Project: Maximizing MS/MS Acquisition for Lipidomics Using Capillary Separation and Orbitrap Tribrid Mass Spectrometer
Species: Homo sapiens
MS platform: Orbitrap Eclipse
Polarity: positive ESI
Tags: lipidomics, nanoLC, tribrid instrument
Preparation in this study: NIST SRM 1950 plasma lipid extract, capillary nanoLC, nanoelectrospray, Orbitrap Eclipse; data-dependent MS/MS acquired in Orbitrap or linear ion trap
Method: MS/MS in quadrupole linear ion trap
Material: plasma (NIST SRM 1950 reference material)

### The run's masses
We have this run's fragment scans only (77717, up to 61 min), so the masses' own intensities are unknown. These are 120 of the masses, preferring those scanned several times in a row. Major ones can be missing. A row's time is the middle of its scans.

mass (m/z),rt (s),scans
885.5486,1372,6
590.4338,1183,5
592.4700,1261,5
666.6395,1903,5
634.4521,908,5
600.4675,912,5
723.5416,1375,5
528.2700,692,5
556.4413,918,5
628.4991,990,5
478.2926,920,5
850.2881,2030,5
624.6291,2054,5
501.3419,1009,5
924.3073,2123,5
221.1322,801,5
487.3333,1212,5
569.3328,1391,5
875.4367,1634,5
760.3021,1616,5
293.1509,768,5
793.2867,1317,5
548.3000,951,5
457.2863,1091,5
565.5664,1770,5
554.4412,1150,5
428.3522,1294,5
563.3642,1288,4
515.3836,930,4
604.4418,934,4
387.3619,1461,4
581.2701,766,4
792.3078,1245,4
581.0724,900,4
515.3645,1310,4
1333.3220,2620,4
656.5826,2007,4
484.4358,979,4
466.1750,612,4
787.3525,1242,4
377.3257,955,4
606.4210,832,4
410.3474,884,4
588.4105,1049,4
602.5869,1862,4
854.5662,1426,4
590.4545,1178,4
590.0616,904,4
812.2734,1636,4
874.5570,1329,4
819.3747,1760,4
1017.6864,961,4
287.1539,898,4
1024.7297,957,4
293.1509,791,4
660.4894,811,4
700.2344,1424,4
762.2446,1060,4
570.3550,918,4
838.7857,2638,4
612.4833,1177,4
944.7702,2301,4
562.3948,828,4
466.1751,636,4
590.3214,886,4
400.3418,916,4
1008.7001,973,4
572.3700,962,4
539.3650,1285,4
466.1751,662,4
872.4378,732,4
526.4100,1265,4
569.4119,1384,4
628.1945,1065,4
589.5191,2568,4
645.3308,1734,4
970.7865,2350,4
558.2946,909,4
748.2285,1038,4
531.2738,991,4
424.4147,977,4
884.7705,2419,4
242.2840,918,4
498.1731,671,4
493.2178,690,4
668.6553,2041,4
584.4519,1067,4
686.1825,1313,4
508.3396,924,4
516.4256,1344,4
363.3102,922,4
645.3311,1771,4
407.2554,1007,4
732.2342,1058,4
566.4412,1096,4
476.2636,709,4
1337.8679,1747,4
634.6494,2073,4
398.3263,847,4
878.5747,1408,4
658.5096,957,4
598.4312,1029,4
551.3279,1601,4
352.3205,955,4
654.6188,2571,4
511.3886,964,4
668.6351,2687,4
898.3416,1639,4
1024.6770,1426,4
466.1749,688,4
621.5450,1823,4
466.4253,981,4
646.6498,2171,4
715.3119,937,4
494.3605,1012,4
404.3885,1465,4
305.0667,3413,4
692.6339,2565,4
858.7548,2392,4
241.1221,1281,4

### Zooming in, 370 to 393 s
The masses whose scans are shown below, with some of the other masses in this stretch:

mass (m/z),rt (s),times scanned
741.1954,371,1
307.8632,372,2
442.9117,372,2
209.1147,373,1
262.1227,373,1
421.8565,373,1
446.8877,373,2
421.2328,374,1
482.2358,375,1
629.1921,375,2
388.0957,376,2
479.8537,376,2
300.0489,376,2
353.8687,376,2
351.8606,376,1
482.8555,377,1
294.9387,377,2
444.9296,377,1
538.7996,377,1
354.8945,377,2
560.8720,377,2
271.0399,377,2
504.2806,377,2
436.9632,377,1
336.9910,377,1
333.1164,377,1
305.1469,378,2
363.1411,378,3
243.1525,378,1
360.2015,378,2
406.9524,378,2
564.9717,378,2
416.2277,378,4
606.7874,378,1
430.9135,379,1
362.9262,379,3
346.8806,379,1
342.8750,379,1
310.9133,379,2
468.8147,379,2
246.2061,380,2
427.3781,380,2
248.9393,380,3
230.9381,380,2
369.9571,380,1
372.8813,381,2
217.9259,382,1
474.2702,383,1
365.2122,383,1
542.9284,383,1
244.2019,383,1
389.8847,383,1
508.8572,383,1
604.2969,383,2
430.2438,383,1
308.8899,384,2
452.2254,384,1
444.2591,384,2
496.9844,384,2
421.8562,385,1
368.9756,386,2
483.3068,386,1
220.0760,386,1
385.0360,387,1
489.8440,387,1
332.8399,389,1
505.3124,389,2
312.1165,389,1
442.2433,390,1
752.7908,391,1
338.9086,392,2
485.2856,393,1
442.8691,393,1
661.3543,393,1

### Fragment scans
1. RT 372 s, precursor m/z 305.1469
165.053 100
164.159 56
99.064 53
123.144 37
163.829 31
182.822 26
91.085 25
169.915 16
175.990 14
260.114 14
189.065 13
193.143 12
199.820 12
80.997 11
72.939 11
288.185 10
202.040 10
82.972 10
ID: Ion formula C14H22N2NaO4+; adduct and structure open. A better scan would help confirm this. Much of the strong signal is not assigned to this ion.

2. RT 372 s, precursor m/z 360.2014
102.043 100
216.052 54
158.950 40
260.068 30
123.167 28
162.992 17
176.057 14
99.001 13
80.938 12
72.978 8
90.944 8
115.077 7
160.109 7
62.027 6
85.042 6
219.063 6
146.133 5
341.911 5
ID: Ion formula C17H30NO7+; adduct and structure open. A better scan would help confirm this. Much of the strong signal is not assigned to this ion.

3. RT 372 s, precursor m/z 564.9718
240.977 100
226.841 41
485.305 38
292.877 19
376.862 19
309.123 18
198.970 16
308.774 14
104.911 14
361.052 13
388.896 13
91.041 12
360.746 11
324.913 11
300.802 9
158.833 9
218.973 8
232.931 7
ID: Likely inorganic or metal-containing ion. Confidence 0.65.

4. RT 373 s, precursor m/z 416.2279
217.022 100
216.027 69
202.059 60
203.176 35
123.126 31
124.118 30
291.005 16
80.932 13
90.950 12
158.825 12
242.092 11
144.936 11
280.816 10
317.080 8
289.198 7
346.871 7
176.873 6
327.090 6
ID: Ion formula C20H34NO8+; adduct and structure open. A better scan would help confirm this. Much of the strong signal is not assigned to this ion.

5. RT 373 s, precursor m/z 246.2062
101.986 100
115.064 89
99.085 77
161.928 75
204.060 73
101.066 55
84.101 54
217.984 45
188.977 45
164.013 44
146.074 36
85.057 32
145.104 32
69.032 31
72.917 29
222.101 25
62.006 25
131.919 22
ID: Tentative composition C13H28NO3+. Much of the strong signal is not assigned to this ion.

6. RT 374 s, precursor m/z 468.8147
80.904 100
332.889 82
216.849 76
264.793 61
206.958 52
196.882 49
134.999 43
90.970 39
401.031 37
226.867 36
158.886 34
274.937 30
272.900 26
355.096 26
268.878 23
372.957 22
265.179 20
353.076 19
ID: Likely inorganic or metal-containing ion. Confidence 0.65.

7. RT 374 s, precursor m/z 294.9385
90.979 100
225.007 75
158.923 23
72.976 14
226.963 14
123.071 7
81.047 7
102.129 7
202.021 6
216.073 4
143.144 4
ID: Likely salt cluster ion. A better scan would help confirm this. Confidence 0.87.

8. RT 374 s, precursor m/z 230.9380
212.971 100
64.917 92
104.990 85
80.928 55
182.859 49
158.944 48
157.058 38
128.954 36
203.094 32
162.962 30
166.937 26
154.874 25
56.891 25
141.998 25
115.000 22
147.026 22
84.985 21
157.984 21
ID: No confident match or formula.

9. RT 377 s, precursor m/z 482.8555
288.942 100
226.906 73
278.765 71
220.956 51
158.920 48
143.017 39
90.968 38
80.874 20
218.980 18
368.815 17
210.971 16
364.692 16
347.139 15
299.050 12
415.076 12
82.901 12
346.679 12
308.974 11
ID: Likely inorganic or metal-containing ion. Confidence 0.65.

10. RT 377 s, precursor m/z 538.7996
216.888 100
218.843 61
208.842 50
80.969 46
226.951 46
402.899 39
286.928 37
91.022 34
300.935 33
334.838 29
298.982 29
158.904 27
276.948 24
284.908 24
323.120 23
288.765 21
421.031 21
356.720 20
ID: Likely inorganic or metal-containing ion. Confidence 0.65.

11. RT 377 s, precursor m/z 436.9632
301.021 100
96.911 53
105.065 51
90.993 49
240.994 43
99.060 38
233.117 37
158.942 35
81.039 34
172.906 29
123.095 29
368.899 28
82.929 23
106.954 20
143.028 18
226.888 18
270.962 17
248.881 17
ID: Losses from the precursor: C5H8 to 368.899.

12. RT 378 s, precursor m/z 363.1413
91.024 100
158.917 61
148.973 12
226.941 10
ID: Tentative composition C17H24NaO7+. Another ion of the same compound would help confirm this. Much of the strong signal is not assigned to this ion.

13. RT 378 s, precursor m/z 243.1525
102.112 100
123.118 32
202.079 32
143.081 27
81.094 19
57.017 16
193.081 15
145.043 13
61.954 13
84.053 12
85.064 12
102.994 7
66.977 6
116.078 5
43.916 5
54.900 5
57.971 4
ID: Tentative composition C12H23N2OS+. This spectrum alone may not be enough to confirm it. Much of the strong signal is not assigned to this ion.

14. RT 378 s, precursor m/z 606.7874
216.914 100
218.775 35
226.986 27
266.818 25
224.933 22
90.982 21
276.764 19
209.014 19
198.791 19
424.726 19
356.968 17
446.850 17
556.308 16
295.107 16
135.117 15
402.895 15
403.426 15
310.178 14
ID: Likely inorganic or metal-containing ion. Confidence 0.65.

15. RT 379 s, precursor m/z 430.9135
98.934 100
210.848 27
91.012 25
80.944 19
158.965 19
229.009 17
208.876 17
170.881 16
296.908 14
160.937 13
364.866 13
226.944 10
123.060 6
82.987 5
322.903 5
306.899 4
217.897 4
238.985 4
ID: Likely salt cluster ion. Confidence 0.65.

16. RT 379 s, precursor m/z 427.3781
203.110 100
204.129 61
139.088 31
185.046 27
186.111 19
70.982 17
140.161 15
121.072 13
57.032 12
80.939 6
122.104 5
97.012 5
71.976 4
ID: Ion formula C26H51O4+; adduct and structure open. A better scan would help confirm this. Much of the strong signal is not assigned to this ion.

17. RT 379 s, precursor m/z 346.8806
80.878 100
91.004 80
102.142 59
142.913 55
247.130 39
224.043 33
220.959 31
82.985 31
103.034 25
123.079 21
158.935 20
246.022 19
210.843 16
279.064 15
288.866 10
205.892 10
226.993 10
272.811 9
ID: Likely inorganic or metal-containing ion. A better scan would help confirm this. Confidence 0.78.

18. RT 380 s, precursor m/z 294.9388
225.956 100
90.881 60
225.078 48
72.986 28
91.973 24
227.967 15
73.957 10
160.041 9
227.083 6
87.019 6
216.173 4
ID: Likely salt cluster ion. A better scan would help confirm this. Confidence 0.87.

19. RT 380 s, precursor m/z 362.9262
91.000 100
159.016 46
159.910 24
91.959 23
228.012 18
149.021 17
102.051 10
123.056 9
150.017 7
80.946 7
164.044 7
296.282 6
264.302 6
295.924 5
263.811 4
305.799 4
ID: Likely salt cluster ion. A better scan would help confirm this. Confidence 0.78.

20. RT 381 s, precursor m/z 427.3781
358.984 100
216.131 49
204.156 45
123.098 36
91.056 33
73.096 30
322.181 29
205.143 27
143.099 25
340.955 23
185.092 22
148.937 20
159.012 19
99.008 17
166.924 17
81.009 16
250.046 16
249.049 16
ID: Ion formula C26H51O4+; adduct and structure open. A better scan would help confirm this. Much of the strong signal is not assigned to this ion.

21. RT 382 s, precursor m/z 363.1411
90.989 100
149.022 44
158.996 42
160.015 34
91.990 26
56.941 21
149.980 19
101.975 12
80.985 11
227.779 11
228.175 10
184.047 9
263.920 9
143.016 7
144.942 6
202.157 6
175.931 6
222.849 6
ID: Tentative composition C17H24NaO7+. Another ion of the same compound would help confirm this. Much of the strong signal is not assigned to this ion.

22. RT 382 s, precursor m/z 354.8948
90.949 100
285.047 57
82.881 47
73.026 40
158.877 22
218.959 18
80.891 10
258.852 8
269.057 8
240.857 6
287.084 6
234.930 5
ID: Likely inorganic or metal-containing ion. A better scan would help confirm this. Confidence 0.78.

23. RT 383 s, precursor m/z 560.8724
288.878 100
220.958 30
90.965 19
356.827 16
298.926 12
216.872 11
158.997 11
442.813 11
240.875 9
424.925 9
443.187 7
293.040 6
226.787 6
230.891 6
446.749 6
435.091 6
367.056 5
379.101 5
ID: Likely inorganic or metal-containing ion. Confidence 0.65.

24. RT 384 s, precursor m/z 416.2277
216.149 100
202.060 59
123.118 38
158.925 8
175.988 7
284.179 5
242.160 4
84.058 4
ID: Ion formula C20H34NO8+; adduct and structure open. A better scan would help confirm this.

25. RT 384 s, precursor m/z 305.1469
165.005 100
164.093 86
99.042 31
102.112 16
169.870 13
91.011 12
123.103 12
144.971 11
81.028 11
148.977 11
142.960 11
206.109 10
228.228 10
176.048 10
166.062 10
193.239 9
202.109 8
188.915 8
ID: Ion formula C14H22N2NaO4+; adduct and structure open. A better scan would help confirm this. Confidence 0.96.
Annotated peaks: m/z 99.042 C3H8NaO2+; m/z 164.093 C9H12N2O+•

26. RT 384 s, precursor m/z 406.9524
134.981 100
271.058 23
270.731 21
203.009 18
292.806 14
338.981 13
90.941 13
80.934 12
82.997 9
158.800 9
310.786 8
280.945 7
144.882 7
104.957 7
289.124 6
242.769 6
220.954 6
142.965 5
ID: Likely inorganic or metal-containing ion. Confidence 0.65.

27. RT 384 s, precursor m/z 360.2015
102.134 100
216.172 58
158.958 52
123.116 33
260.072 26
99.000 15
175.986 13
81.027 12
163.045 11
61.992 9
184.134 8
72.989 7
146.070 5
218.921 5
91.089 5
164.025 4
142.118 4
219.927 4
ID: Ion formula C17H30NO7+; adduct and structure open. A better scan would help confirm this. Much of the strong signal is not assigned to this ion.

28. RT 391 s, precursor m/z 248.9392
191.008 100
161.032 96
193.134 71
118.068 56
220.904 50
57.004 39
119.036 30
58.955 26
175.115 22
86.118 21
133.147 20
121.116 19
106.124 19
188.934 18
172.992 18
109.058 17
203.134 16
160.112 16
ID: No annotation.

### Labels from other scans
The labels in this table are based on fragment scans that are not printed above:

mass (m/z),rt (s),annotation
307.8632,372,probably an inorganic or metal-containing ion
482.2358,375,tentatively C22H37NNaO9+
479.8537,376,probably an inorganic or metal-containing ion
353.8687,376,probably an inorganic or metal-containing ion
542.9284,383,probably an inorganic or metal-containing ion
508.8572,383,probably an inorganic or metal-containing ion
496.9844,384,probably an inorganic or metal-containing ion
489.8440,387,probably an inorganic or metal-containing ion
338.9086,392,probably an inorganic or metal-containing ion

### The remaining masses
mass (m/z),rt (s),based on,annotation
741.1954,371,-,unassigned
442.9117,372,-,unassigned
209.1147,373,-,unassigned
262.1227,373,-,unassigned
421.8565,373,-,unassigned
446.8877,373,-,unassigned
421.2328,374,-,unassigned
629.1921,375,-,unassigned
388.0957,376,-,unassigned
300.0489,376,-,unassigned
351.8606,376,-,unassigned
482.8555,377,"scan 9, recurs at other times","probably an inorganic or metal-containing ion (perhaps background, or a peak's tail)"
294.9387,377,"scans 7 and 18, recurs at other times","probably a salt cluster ion (perhaps background, or a peak's tail)"
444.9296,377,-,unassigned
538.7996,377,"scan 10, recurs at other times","probably an inorganic or metal-containing ion (perhaps background, or a peak's tail)"
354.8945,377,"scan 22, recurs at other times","probably an inorganic or metal-containing ion (perhaps background, or a peak's tail)"
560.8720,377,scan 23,probably an inorganic or metal-containing ion
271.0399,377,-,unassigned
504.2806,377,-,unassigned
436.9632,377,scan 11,unassigned
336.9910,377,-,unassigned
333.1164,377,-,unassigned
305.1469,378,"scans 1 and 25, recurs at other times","probably C14H22N2NaO4+ (the spectrum may be mixed) (perhaps background, or a peak's tail)"
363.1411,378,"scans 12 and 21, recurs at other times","tentatively C17H24NaO7+ (the spectrum may be mixed) (perhaps background, or a peak's tail)"
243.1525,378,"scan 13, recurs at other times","tentatively C12H23N2OS+ (the spectrum may be mixed) (perhaps background, or a peak's tail)"
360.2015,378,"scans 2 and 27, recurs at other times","probably C17H30NO7+ (the spectrum may be mixed) (perhaps background, or a peak's tail)"
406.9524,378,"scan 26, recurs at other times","probably an inorganic or metal-containing ion (perhaps background, or a peak's tail)"
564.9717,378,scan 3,probably an inorganic or metal-containing ion
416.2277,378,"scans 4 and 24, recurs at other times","probably C20H34NO8+ (the spectrum may be mixed) (perhaps background, or a peak's tail)"
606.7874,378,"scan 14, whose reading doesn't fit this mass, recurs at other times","unassigned (perhaps background, or a peak's tail)"
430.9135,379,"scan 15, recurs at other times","probably a salt cluster ion (perhaps background, or a peak's tail)"
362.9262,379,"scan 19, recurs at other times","probably a salt cluster ion (perhaps background, or a peak's tail)"
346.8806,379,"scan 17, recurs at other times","probably an inorganic or metal-containing ion (perhaps background, or a peak's tail)"
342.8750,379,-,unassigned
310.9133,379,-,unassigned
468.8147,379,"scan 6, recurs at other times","probably an inorganic or metal-containing ion (perhaps background, or a peak's tail)"
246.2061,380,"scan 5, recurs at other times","tentatively C13H28NO3+ (the spectrum may be mixed) (perhaps background, or a peak's tail)"
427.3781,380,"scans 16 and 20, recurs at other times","probably C26H51O4+ (the spectrum may be mixed) (perhaps background, or a peak's tail)"
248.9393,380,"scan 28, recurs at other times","unassigned (perhaps background, or a peak's tail)"
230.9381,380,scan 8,unassigned
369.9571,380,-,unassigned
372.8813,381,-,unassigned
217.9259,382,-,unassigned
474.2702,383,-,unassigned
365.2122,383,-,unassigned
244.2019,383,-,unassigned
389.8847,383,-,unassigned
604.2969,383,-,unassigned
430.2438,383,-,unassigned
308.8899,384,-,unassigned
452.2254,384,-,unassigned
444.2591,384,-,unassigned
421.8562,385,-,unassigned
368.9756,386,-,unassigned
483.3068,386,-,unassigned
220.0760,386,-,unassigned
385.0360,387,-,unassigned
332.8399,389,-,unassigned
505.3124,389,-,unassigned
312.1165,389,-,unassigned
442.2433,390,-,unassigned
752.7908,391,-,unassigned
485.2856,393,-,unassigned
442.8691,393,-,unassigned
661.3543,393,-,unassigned